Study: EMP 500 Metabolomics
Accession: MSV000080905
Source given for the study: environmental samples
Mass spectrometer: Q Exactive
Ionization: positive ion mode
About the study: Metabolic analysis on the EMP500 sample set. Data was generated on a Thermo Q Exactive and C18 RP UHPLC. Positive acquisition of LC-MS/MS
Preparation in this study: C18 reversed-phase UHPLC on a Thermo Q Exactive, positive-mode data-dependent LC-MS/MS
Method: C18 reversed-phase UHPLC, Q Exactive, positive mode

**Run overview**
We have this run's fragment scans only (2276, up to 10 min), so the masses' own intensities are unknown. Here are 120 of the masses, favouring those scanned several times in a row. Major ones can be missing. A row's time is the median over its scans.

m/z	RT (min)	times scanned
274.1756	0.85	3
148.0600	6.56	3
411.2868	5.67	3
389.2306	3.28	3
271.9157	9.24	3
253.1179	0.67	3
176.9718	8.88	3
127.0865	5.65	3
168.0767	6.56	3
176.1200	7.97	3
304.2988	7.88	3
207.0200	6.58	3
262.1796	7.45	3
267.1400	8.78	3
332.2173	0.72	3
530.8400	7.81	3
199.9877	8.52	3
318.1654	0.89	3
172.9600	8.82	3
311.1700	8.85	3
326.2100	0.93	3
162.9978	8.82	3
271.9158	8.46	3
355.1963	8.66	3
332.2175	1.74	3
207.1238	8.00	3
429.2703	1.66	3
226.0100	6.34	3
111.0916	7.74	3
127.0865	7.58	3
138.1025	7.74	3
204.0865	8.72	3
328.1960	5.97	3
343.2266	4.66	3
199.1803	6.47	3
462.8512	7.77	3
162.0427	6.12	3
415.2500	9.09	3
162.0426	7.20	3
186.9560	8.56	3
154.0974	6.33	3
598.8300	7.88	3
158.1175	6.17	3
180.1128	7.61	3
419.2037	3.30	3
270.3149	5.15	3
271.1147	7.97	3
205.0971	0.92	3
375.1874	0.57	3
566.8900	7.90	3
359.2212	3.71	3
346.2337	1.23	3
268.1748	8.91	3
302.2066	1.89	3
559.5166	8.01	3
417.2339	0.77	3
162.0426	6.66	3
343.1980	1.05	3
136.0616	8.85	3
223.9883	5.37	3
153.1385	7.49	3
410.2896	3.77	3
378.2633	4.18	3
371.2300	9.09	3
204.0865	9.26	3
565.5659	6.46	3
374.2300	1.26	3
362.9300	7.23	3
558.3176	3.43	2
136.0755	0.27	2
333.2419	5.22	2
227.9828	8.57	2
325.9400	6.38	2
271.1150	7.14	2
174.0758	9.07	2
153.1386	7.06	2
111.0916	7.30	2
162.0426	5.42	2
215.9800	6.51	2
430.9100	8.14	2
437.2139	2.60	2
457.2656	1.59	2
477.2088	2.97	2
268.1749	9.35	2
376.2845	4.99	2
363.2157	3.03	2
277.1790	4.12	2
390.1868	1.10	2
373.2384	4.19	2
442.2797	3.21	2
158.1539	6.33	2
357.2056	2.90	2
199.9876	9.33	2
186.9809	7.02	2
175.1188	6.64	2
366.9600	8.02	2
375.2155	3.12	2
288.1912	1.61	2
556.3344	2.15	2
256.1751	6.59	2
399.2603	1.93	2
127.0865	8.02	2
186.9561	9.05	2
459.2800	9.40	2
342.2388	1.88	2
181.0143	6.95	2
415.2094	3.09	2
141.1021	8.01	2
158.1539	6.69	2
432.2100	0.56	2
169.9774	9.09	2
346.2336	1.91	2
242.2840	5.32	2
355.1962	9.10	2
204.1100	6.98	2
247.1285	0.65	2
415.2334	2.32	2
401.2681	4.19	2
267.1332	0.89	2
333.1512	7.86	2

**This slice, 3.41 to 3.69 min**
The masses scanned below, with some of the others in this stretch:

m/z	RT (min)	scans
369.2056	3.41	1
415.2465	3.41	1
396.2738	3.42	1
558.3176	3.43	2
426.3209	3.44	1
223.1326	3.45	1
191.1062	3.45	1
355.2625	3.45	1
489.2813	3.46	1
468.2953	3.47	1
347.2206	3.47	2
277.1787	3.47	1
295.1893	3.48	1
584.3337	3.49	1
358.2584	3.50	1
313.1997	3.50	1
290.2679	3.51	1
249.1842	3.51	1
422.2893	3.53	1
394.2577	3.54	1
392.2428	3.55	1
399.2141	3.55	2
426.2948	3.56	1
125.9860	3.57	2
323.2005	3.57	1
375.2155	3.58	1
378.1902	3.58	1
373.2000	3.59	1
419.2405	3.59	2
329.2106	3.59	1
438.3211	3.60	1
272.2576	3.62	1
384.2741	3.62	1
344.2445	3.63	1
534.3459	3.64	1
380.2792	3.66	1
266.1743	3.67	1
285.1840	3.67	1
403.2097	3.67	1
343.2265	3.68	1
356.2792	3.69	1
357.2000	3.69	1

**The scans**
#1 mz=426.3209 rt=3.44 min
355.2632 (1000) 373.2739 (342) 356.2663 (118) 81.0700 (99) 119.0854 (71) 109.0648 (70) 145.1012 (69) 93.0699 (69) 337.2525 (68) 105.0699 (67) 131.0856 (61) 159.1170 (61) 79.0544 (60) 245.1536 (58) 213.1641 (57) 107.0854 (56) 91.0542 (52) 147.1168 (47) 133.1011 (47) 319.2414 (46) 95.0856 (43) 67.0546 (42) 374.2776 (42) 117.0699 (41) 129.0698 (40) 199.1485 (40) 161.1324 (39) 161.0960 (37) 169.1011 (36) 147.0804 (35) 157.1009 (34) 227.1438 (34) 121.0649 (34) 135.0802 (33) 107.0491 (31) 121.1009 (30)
Neutral formula C24H40O5 ([M+NH4]+); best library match cholic acid, SMILES CC(CCC(=O)O)C1CCC2C3C(O)CC4CC(O)CCC4(C)C3CC(O)C12C. Regioisomers cannot be ruled out by MS2. Class: Steroids and steroid derivatives.
Assigned peaks: 373.2739 = C24H37O3+ (2 H2O + NH3 lost); 355.2632 = C24H35O2+; 337.2525 = C24H33O+; 227.1438 = C16H19O+; 213.1641 = C16H21+; 199.1485 = C15H19+; 169.1011 = C13H13+; 161.1324 = C12H17+; 159.1170 = C12H15+; 157.1009 = C12H13+; 147.1168 = C11H15+; 145.1012 = C11H13+; 133.1011 = C10H13+; 131.0856 = C10H11+; 121.1009 = C9H13+; 119.0854 = C9H11+; 107.0854 = C8H11+; 105.0699 = C8H9+; 95.0856 = C7H11+; 93.0699 = C7H9+; 91.0542 = C7H7+; 81.0700 = C6H9+; 79.0544 = C6H7+; 67.0546 = C5H7+

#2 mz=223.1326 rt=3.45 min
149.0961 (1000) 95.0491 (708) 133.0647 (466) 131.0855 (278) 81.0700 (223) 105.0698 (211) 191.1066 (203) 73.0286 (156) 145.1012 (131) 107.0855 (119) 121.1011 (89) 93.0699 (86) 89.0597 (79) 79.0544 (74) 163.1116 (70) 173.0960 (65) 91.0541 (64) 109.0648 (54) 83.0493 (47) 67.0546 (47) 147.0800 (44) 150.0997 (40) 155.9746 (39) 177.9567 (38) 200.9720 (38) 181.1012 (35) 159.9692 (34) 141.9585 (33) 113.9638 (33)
Composition C13H19O3+; not identified further.
Assigned peaks: 191.1066 = C12H15O2+ (CH4O lost); 173.0960 = C12H13O+; 163.1116 = C11H15O+ (C2H4O2 lost); 149.0961 = C10H13O+ (C3H6O2 lost); 147.0800 = C10H11O+ (C3H8O2 lost); 145.1012 = C11H13+ (C2H6O3 lost); 133.0647 = C9H9O+ (C4H10O2 lost); 131.0855 = C10H11+ (C3H8O3 lost); 121.1011 = C9H13+ (C4H6O3 lost); 109.0648 = C7H9O+ (C6H10O2 lost); 107.0855 = C8H11+ (C5H8O3 lost); 105.0698 = C8H9+ (C5H10O3 lost); 95.0491 = C6H7O+ (C7H12O2 lost); 93.0699 = C7H9+ (C6H10O3 lost); 91.0541 = C7H7+ (C6H12O3 lost); 83.0493 = C5H7O+ (C8H12O2 lost); 81.0700 = C6H9+ (C7H10O3 lost); 79.0544 = C6H7+ (C7H12O3 lost); 73.0286 = C3H5O2+ (C10H14O lost); 67.0546 = C5H7+ (C8H12O3 lost)

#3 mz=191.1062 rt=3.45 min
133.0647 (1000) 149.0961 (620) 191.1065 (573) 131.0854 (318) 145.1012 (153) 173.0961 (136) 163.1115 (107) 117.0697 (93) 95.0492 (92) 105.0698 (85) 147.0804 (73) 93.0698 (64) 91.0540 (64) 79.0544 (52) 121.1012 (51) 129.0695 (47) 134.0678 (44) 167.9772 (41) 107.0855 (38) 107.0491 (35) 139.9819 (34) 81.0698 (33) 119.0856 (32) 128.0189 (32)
Composition C12H15O2+; not identified further.
Assigned peaks: 191.1065 = C12H15O2+ (precursor); 173.0961 = C12H13O+ (H2O lost); 163.1115 = C11H15O+ (CO lost); 149.0961 = C10H13O+ (C2H2O lost); 147.0804 = C10H11O+ (C2H4O lost); 145.1012 = C11H13+ (CH2O2 lost); 133.0647 = C9H9O+ (C3H6O lost); 131.0854 = C10H11+ (C2H4O2 lost); 129.0695 = C10H9+ (C2H6O2 lost); 121.1012 = C9H13+ (C3H2O2 lost); 117.0697 = C9H9+ (C3H6O2 lost); 105.0698 = C8H9+ (C4H6O2 lost); 95.0492 = C6H7O+ (C6H8O lost); 93.0698 = C7H9+ (C5H6O2 lost); 91.0540 = C7H7+ (C5H8O2 lost); 79.0544 = C6H7+ (C6H8O2 lost)

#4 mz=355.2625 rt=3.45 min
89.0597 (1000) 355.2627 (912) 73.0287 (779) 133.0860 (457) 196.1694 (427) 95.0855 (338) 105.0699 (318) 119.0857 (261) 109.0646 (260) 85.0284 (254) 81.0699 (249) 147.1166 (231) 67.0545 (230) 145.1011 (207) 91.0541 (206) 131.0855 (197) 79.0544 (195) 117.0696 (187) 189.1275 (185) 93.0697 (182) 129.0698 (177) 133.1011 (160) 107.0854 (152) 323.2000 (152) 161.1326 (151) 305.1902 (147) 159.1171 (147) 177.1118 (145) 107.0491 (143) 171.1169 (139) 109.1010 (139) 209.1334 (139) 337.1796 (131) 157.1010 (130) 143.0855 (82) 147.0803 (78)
Tentative composition C24H35O2+.
Assigned peaks: 355.2627 = C24H35O2+ (precursor); 189.1275 = C13H17O+ (C11H18O lost); 171.1169 = C13H15+ (C11H20O2 lost); 161.1326 = C12H17+ (C12H18O2 lost); 159.1171 = C12H15+ (C12H20O2 lost); 157.1010 = C12H13+ (C12H22O2 lost); 147.1166 = C11H15+; 147.0803 = C10H11O+; 145.1011 = C11H13+; 143.0855 = C11H11+; 133.1011 = C10H13+; 131.0855 = C10H11+; 129.0698 = C10H9+; 119.0857 = C9H11+; 117.0696 = C9H9+; 109.1010 = C8H13+; 109.0646 = C7H9O+; 107.0854 = C8H11+; 107.0491 = C7H7O+; 105.0699 = C8H9+; 95.0855 = C7H11+; 93.0697 = C7H9+; 91.0541 = C7H7+; 85.0284 = C4H5O2+; 81.0699 = C6H9+; 79.0544 = C6H7+; 73.0287 = C3H5O2+; 67.0545 = C5H7+

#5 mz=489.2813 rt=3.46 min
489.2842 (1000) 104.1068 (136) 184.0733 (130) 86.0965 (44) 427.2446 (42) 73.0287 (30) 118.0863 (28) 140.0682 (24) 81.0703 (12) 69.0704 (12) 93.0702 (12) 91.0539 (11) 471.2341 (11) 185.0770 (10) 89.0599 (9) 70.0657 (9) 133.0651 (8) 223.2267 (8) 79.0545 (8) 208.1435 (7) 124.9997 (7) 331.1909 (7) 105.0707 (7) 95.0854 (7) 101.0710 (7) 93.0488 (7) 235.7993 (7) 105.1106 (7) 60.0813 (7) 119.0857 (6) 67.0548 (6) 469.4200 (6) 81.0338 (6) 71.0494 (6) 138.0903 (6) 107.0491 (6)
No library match. No confident formula. Fragments with one fitting formula: 118.0863 C5H12NO2+, 104.1068 C5H14NO+, 93.0702 C7H9+, 91.0539 C7H7+, 89.0599 C4H9O2+, 86.0965 C5H12N+, 81.0703 C6H9+, 79.0545 C6H7+, 73.0287 C3H5O2+, 70.0657 C4H8N+, 69.0704 C5H9+. Possible markers: 104.1068 (choline).

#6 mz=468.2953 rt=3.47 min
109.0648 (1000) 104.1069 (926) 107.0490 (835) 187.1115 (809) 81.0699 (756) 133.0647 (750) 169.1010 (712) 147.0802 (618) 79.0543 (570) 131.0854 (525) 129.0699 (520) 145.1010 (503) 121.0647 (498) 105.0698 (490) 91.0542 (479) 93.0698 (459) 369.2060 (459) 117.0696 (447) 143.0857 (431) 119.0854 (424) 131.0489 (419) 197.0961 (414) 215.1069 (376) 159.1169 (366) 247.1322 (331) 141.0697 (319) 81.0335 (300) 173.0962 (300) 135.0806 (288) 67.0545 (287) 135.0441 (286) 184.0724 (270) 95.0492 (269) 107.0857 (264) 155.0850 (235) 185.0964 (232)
Tentative composition C25H42NO7+.
Assigned peaks: 369.2060 = C23H29O4+; 247.1322 = C15H19O3+; 215.1069 = C14H15O2+; 197.0961 = C14H13O+; 187.1115 = C13H15O+; 185.0964 = C13H13O+; 173.0962 = C12H13O+; 169.1010 = C13H13+; 159.1169 = C12H15+; 155.0850 = C12H11+; 147.0802 = C10H11O+; 145.1010 = C11H13+; 143.0857 = C11H11+; 141.0697 = C11H9+; 135.0806 = C9H11O+; 135.0441 = C8H7O2+; 133.0647 = C9H9O+; 131.0854 = C10H11+; 131.0489 = C9H7O+; 129.0699 = C10H9+; 121.0647 = C8H9O+; 119.0854 = C9H11+; 117.0696 = C9H9+; 109.0648 = C7H9O+; 107.0857 = C8H11+; 107.0490 = C7H7O+; 105.0698 = C8H9+; 104.1069 = C5H14NO+; 95.0492 = C6H7O+; 93.0698 = C7H9+; 91.0542 = C7H7+; 81.0699 = C6H9+; 81.0335 = C5H5O+; 79.0543 = C6H7+; 67.0545 = C5H7+

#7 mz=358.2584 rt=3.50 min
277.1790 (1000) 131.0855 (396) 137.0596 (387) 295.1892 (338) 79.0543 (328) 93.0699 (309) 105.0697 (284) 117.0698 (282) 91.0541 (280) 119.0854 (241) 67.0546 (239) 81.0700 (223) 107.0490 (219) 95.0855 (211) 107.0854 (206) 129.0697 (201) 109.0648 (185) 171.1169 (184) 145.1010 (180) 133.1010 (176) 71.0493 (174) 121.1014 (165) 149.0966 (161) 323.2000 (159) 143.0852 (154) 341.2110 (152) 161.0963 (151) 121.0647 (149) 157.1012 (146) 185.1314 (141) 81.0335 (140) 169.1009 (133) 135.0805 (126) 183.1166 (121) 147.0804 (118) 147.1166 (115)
Tentative composition C19H36NO5+.
Assigned peaks: 295.1892 = C17H27O4+; 277.1790 = C17H25O3+; 183.1166 = C14H15+; 171.1169 = C13H15+; 169.1009 = C13H13+; 161.0963 = C11H13O+; 157.1012 = C12H13+; 149.0966 = C10H13O+; 147.1166 = C11H15+; 147.0804 = C10H11O+; 145.1010 = C11H13+; 143.0852 = C11H11+; 137.0596 = C8H9O2+; 135.0805 = C9H11O+; 133.1010 = C10H13+; 131.0855 = C10H11+; 129.0697 = C10H9+; 121.1014 = C9H13+; 121.0647 = C8H9O+; 119.0854 = C9H11+; 117.0698 = C9H9+; 109.0648 = C7H9O+; 107.0854 = C8H11+; 107.0490 = C7H7O+; 105.0697 = C8H9+; 95.0855 = C7H11+; 93.0699 = C7H9+; 91.0541 = C7H7+; 81.0700 = C6H9+; 81.0335 = C5H5O+; 79.0543 = C6H7+; 71.0493 = C4H7O+; 67.0546 = C5H7+

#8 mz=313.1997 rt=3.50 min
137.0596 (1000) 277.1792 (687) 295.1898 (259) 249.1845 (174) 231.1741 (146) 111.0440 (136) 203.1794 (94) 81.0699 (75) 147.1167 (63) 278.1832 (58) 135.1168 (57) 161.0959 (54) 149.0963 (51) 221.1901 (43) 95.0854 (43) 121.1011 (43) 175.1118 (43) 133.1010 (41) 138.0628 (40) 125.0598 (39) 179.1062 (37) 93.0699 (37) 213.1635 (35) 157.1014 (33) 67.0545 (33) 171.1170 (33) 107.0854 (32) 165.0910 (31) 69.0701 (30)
Composition C17H29O5+; not identified further.
Assigned peaks: 295.1898 = C17H27O4+ (H2O lost); 277.1792 = C17H25O3+ (2 H2O lost); 249.1845 = C16H25O2+ (CH2O2 + H2O lost); 231.1741 = C16H23O+; 221.1901 = C15H25O+ (C2H4O4 lost); 203.1794 = C15H23+ (C2H6O5 lost); 161.0959 = C11H13O+; 149.0963 = C10H13O+ (C7H16O4 lost); 147.1167 = C11H15+ (C6H14O5 lost); 137.0596 = C8H9O2+ (C9H20O3 lost); 135.1168 = C10H15+ (C7H14O5 lost); 133.1010 = C10H13+ (C7H16O5 lost); 121.1011 = C9H13+ (C8H16O5 lost); 111.0440 = C6H7O2+; 95.0854 = C7H11+; 81.0699 = C6H9+

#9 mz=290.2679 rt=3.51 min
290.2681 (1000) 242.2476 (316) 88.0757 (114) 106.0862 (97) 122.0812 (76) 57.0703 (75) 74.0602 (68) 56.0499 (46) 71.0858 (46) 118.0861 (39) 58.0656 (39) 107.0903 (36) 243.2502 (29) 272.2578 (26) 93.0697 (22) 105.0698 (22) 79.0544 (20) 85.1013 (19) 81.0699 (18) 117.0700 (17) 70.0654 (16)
Tentative composition C16H36NO3+.
Assigned peaks: 290.2681 = C16H36NO3+ (precursor); 272.2578 = C16H34NO2+ (H2O lost); 242.2476 = C15H32NO+ (CH4O2 lost); 122.0812 = C4H12NO3+ (C12H24 lost); 118.0861 = C5H12NO2+ (C11H24O lost); 106.0862 = C4H12NO2+ (C12H24O lost); 105.0698 = C8H9+; 93.0697 = C7H9+; 88.0757 = C4H10NO+; 85.1013 = C6H13+; 81.0699 = C6H9+; 79.0544 = C6H7+; 74.0602 = C3H8NO+; 71.0858 = C5H11+; 70.0654 = C4H8N+; 58.0656 = C3H8N+; 57.0703 = C4H9+; 56.0499 = C3H6N+

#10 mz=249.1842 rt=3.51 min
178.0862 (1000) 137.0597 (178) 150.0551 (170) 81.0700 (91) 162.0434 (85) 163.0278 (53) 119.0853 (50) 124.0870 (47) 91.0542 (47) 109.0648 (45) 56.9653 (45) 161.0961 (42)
Tentative composition C16H25O2+. Some main peaks are unassigned, so the spectrum may be mixed.

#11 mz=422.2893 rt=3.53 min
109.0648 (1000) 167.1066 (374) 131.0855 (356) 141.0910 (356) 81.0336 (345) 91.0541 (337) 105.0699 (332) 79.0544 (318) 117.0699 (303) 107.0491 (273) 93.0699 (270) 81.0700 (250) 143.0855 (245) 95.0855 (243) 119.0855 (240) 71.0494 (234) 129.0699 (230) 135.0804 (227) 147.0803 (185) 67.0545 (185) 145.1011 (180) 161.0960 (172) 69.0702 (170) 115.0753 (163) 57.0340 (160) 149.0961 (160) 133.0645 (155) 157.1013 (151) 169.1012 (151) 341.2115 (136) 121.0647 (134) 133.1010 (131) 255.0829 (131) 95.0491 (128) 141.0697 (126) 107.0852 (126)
Composition C24H40NO5+; not identified further.
Assigned peaks: 341.2115 = C22H29O3+; 169.1012 = C13H13+; 167.1066 = C10H15O2+; 161.0960 = C11H13O+; 157.1013 = C12H13+; 149.0961 = C10H13O+; 147.0803 = C10H11O+; 145.1011 = C11H13+; 143.0855 = C11H11+; 141.0910 = C8H13O2+; 141.0697 = C11H9+; 135.0804 = C9H11O+; 133.1010 = C10H13+; 133.0645 = C9H9O+; 131.0855 = C10H11+; 129.0699 = C10H9+; 121.0647 = C8H9O+; 119.0855 = C9H11+; 117.0699 = C9H9+; 115.0753 = C6H11O2+; 109.0648 = C7H9O+; 107.0852 = C8H11+; 107.0491 = C7H7O+; 105.0699 = C8H9+; 95.0855 = C7H11+; 95.0491 = C6H7O+; 93.0699 = C7H9+; 91.0541 = C7H7+; 81.0700 = C6H9+; 81.0336 = C5H5O+; 79.0544 = C6H7+; 71.0494 = C4H7O+; 69.0702 = C5H9+; 67.0545 = C5H7+; 57.0340 = C3H5O+

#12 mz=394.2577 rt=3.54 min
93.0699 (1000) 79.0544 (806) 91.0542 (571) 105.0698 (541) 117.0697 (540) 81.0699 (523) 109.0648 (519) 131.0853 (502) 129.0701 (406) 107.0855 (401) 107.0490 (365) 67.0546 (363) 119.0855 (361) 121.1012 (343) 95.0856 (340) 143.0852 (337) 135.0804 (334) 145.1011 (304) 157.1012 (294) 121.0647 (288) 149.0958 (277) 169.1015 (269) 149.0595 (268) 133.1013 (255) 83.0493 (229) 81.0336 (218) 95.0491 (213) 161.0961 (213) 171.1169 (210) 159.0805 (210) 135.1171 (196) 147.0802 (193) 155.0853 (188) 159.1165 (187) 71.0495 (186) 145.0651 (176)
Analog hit: 2(3H)-Furanone, 5-[4-[1-(acetyloxy)-4-oxo-5-[(2Z)-2-penten-1-yl]-2-cyclopenten-1-yl]butyl]dihydro- | CCC=CCC1C(=O)C=CC1(CCCCC1CCC(=O)O1)OC(C)=O | [M+NH4]+ | delta +28.0313 | +C2H4. 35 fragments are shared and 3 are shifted. That gives C22H32O5 ([M+NH4]+). Treat the relationship as a lead only.
Assigned peaks: 171.1169 = C13H15+; 169.1015 = C13H13+; 161.0961 = C11H13O+; 159.1165 = C12H15+; 159.0805 = C11H11O+; 157.1012 = C12H13+; 155.0853 = C12H11+; 149.0958 = C10H13O+; 147.0802 = C10H11O+; 145.1011 = C11H13+; 145.0651 = C10H9O+; 143.0852 = C11H11+; 135.1171 = C10H15+; 135.0804 = C9H11O+; 133.1013 = C10H13+; 131.0853 = C10H11+; 129.0701 = C10H9+; 121.1012 = C9H13+; 121.0647 = C8H9O+; 119.0855 = C9H11+; 117.0697 = C9H9+; 109.0648 = C7H9O+; 107.0855 = C8H11+; 107.0490 = C7H7O+; 105.0698 = C8H9+; 95.0856 = C7H11+; 95.0491 = C6H7O+; 93.0699 = C7H9+; 91.0542 = C7H7+; 83.0493 = C5H7O+; 81.0699 = C6H9+; 79.0544 = C6H7+; 71.0495 = C4H7O+; 67.0546 = C5H7+

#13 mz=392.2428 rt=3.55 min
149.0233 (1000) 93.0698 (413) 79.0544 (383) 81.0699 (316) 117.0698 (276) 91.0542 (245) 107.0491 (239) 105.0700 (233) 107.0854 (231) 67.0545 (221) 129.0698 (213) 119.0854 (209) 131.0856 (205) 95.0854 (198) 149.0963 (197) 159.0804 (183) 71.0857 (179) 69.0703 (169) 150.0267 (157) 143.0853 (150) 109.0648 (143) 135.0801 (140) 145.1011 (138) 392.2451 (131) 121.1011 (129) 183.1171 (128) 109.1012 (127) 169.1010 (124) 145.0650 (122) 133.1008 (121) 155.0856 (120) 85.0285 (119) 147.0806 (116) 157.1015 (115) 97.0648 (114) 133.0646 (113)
Tentative composition C22H34NO5+.
Assigned peaks: 392.2451 = C22H34NO5+ (precursor); 183.1171 = C14H15+; 169.1010 = C13H13+; 159.0804 = C11H11O+; 157.1015 = C12H13+; 155.0856 = C12H11+; 149.0963 = C10H13O+; 149.0233 = C8H5O3+; 147.0806 = C10H11O+; 145.1011 = C11H13+; 145.0650 = C10H9O+; 143.0853 = C11H11+; 135.0801 = C9H11O+; 133.1008 = C10H13+; 133.0646 = C9H9O+; 131.0856 = C10H11+; 129.0698 = C10H9+; 121.1011 = C9H13+; 119.0854 = C9H11+; 117.0698 = C9H9+; 109.1012 = C8H13+; 109.0648 = C7H9O+; 107.0854 = C8H11+; 107.0491 = C7H7O+; 105.0700 = C8H9+; 97.0648 = C6H9O+; 95.0854 = C7H11+; 93.0698 = C7H9+; 91.0542 = C7H7+; 85.0285 = C4H5O2+; 81.0699 = C6H9+; 79.0544 = C6H7+; 71.0857 = C5H11+; 69.0703 = C5H9+; 67.0545 = C5H7+

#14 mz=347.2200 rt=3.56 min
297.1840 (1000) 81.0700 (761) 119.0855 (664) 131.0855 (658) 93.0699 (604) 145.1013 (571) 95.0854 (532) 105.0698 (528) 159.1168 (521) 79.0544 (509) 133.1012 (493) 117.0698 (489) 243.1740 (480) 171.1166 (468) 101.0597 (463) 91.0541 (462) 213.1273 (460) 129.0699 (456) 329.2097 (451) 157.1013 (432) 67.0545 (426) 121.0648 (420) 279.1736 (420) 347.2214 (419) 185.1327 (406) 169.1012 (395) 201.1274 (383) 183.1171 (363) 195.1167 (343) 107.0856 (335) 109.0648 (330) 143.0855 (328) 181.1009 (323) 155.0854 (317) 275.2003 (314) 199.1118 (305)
Composition C21H31O4+; not identified further.
Assigned peaks: 347.2214 = C21H31O4+ (precursor); 329.2097 = C21H29O3+ (H2O lost); 297.1840 = C20H25O2+; 279.1736 = C20H23O+; 275.2003 = C18H27O2+ (C3H4O2 lost); 243.1740 = C17H23O+ (C4H8O3 lost); 213.1273 = C15H17O+ (C6H14O3 lost); 201.1274 = C14H17O+ (C7H14O3 lost); 199.1118 = C14H15O+ (C7H16O3 lost); 185.1327 = C14H17+ (C7H14O4 lost); 183.1171 = C14H15+ (C7H16O4 lost); 181.1009 = C14H13+; 171.1166 = C13H15+ (C8H16O4 lost); 169.1012 = C13H13+ (C8H18O4 lost); 159.1168 = C12H15+ (C9H16O4 lost); 157.1013 = C12H13+ (C9H18O4 lost); 155.0854 = C12H11+ (C9H20O4 lost); 145.1013 = C11H13+; 143.0855 = C11H11+; 133.1012 = C10H13+; 131.0855 = C10H11+; 129.0699 = C10H9+; 121.0648 = C8H9O+; 119.0855 = C9H11+; 117.0698 = C9H9+; 109.0648 = C7H9O+; 107.0856 = C8H11+; 105.0698 = C8H9+; 101.0597 = C5H9O2+; 95.0854 = C7H11+; 93.0699 = C7H9+; 91.0541 = C7H7+; 81.0700 = C6H9+; 79.0544 = C6H7+; 67.0545 = C5H7+

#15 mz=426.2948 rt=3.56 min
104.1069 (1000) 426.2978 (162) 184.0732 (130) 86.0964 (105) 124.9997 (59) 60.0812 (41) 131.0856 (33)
Tentatively the lipid LPC O-12:0 (C20H44NO6P, [M+H]+).
Assigned peaks: 426.2978 = C20H45NO6P+ (precursor); 184.0732 = C5H15NO4P+; 124.9997 = C2H6O4P+; 104.1069 = C5H14NO+; 86.0964 = C5H12N+; 60.0812 = C3H10N+

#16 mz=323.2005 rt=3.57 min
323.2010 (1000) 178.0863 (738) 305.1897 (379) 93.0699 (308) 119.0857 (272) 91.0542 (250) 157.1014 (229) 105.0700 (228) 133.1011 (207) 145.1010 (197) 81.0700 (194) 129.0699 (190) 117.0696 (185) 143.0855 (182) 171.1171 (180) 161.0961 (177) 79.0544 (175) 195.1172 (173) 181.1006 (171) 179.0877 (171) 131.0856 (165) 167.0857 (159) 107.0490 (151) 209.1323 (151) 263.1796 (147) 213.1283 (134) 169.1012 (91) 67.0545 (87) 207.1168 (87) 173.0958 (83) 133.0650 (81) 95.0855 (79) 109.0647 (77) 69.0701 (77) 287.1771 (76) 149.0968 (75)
Tentative composition C22H27O2+.
Assigned peaks: 323.2010 = C22H27O2+ (precursor); 305.1897 = C22H25O+ (H2O lost); 263.1796 = C20H23+ (C2H4O2 lost); 213.1283 = C15H17O+ (C7H10O lost); 209.1323 = C16H17+ (C6H10O2 lost); 207.1168 = C16H15+ (C6H12O2 lost); 195.1172 = C15H15+ (C7H12O2 lost); 181.1006 = C14H13+ (C8H14O2 lost); 173.0958 = C12H13O+ (C10H14O lost); 171.1171 = C13H15+ (C9H12O2 lost); 169.1012 = C13H13+ (C9H14O2 lost); 167.0857 = C13H11+ (C9H16O2 lost); 161.0961 = C11H13O+ (C11H14O lost); 157.1014 = C12H13+ (C10H14O2 lost); 149.0968 = C10H13O+ (C12H14O lost); 145.1010 = C11H13+ (C11H14O2 lost); 143.0855 = C11H11+ (C11H16O2 lost); 133.1011 = C10H13+ (C12H14O2 lost); 133.0650 = C9H9O+ (C13H18O lost); 131.0856 = C10H11+ (C12H16O2 lost); 129.0699 = C10H9+ (C12H18O2 lost); 119.0857 = C9H11+; 117.0696 = C9H9+; 109.0647 = C7H9O+; 107.0490 = C7H7O+; 105.0700 = C8H9+; 95.0855 = C7H11+; 93.0699 = C7H9+; 91.0542 = C7H7+; 81.0700 = C6H9+; 79.0544 = C6H7+; 69.0701 = C5H9+; 67.0545 = C5H7+

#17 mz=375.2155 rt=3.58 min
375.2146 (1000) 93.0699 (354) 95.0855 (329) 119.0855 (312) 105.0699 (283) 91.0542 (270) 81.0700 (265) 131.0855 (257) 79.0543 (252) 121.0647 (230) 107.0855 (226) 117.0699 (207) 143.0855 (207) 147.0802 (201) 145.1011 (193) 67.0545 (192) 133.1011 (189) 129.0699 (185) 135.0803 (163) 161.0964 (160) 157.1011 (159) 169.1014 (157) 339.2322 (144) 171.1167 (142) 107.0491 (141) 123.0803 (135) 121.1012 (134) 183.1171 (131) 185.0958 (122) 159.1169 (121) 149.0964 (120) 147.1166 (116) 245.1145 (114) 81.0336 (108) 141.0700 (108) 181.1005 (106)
Composition C22H31O5+; not identified further.
Assigned peaks: 375.2146 = C22H31O5+ (precursor); 185.0958 = C13H13O+ (C9H18O4 lost); 183.1171 = C14H15+ (C8H16O5 lost); 181.1005 = C14H13+ (C8H18O5 lost); 171.1167 = C13H15+; 169.1014 = C13H13+; 161.0964 = C11H13O+; 159.1169 = C12H15+; 157.1011 = C12H13+; 149.0964 = C10H13O+; 147.1166 = C11H15+; 147.0802 = C10H11O+; 145.1011 = C11H13+; 143.0855 = C11H11+; 141.0700 = C11H9+; 135.0803 = C9H11O+; 133.1011 = C10H13+; 131.0855 = C10H11+; 129.0699 = C10H9+; 123.0803 = C8H11O+; 121.1012 = C9H13+; 121.0647 = C8H9O+; 119.0855 = C9H11+; 117.0699 = C9H9+; 107.0855 = C8H11+; 107.0491 = C7H7O+; 105.0699 = C8H9+; 95.0855 = C7H11+; 93.0699 = C7H9+; 91.0542 = C7H7+; 81.0700 = C6H9+; 81.0336 = C5H5O+; 79.0543 = C6H7+; 67.0545 = C5H7+

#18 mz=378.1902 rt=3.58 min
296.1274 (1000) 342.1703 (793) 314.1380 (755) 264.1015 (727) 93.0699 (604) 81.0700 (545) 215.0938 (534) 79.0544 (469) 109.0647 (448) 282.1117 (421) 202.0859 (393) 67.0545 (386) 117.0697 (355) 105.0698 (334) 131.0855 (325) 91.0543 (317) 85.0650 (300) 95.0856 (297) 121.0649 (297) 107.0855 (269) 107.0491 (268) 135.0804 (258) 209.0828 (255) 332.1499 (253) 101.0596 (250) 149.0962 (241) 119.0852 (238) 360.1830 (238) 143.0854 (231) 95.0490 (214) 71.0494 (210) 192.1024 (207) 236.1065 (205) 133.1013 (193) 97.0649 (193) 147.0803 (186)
Composition C20H28NO6+; not identified further.
Chance of each structure for C20H24O6 [M+NH4]+: Triptolide, CC(C)C12OC1C1OC13C1(C)CCC4=C(COC4=O)C1CC1OC13C2O, p=0.28; something else, p=0.72
Assigned peaks: 342.1703 = C20H24NO4+ (2 H2O lost); 332.1499 = C18H22NO5+ (C2H6O lost); 314.1380 = C18H20NO4+; 296.1274 = C18H18NO3+; 282.1117 = C17H16NO3+; 264.1015 = C17H14NO2+; 215.0938 = C13H13NO2+•; 202.0859 = C12H12NO2+ (C8H16O4 lost); 192.1024 = C11H14NO2+ (C9H14O4 lost); 149.0962 = C10H13O+; 147.0803 = C10H11O+; 143.0854 = C11H11+; 135.0804 = C9H11O+; 133.1013 = C10H13+; 131.0855 = C10H11+; 121.0649 = C8H9O+; 119.0852 = C9H11+; 117.0697 = C9H9+; 109.0647 = C7H9O+; 107.0855 = C8H11+; 107.0491 = C7H7O+; 105.0698 = C8H9+; 101.0596 = C5H9O2+; 97.0649 = C6H9O+; 95.0856 = C7H11+; 95.0490 = C6H7O+; 93.0699 = C7H9+; 91.0543 = C7H7+; 85.0650 = C5H9O+; 81.0700 = C6H9+; 79.0544 = C6H7+; 71.0494 = C4H7O+; 67.0545 = C5H7+

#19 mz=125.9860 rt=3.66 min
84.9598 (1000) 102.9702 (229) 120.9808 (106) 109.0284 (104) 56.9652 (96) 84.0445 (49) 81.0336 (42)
Reads as calcium adduct ion (CaC3H4NO2+).

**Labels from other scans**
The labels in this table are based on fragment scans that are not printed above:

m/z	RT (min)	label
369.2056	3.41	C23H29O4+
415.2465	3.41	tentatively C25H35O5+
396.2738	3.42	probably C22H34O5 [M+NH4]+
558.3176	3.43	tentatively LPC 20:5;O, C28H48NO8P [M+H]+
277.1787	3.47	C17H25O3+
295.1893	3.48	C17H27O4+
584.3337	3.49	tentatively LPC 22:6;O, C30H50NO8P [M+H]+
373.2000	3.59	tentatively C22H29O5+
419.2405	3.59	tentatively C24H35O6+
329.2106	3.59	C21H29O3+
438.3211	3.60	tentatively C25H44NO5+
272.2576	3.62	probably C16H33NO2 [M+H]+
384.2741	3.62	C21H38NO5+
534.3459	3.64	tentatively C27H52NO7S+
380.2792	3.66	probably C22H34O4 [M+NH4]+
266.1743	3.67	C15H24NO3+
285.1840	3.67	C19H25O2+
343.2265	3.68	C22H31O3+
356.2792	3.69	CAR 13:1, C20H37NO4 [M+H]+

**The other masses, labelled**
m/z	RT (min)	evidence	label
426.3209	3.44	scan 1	putatively cholic acid, C24H40O5 [M+NH4]+
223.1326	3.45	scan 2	C13H19O3+
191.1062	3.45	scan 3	C12H15O2+
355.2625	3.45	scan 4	tentatively C24H35O2+
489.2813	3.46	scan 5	unlabelled
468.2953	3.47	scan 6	tentatively C25H42NO7+
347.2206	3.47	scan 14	C21H31O4+
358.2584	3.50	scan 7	tentatively C19H36NO5+
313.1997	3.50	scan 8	C17H29O5+
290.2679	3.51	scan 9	tentatively C16H36NO3+
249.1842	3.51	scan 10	tentatively C16H25O2+ (the spectrum may be mixed)
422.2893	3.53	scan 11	C24H40NO5+
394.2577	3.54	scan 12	probably C22H32O5 [M+NH4]+
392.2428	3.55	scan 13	tentatively C22H34NO5+
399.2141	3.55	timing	probably [M+Na]+ of the molecule that gives 394.2577 (C22H32O5)
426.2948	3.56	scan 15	tentatively LPC O-12:0, C20H44NO6P [M+H]+, often an added standard
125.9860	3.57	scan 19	probably a calcium adduct ion
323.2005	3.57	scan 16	tentatively C22H27O2+
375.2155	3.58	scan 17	C22H31O5+
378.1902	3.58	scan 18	C20H28NO6+
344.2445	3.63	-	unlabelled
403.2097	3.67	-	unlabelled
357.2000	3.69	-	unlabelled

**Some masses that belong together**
- At 3.54 min, 2 masses probably come from one molecule, C22H32O5: 394.2577 [M+NH4]+ and 399.2141 [M+Na]+.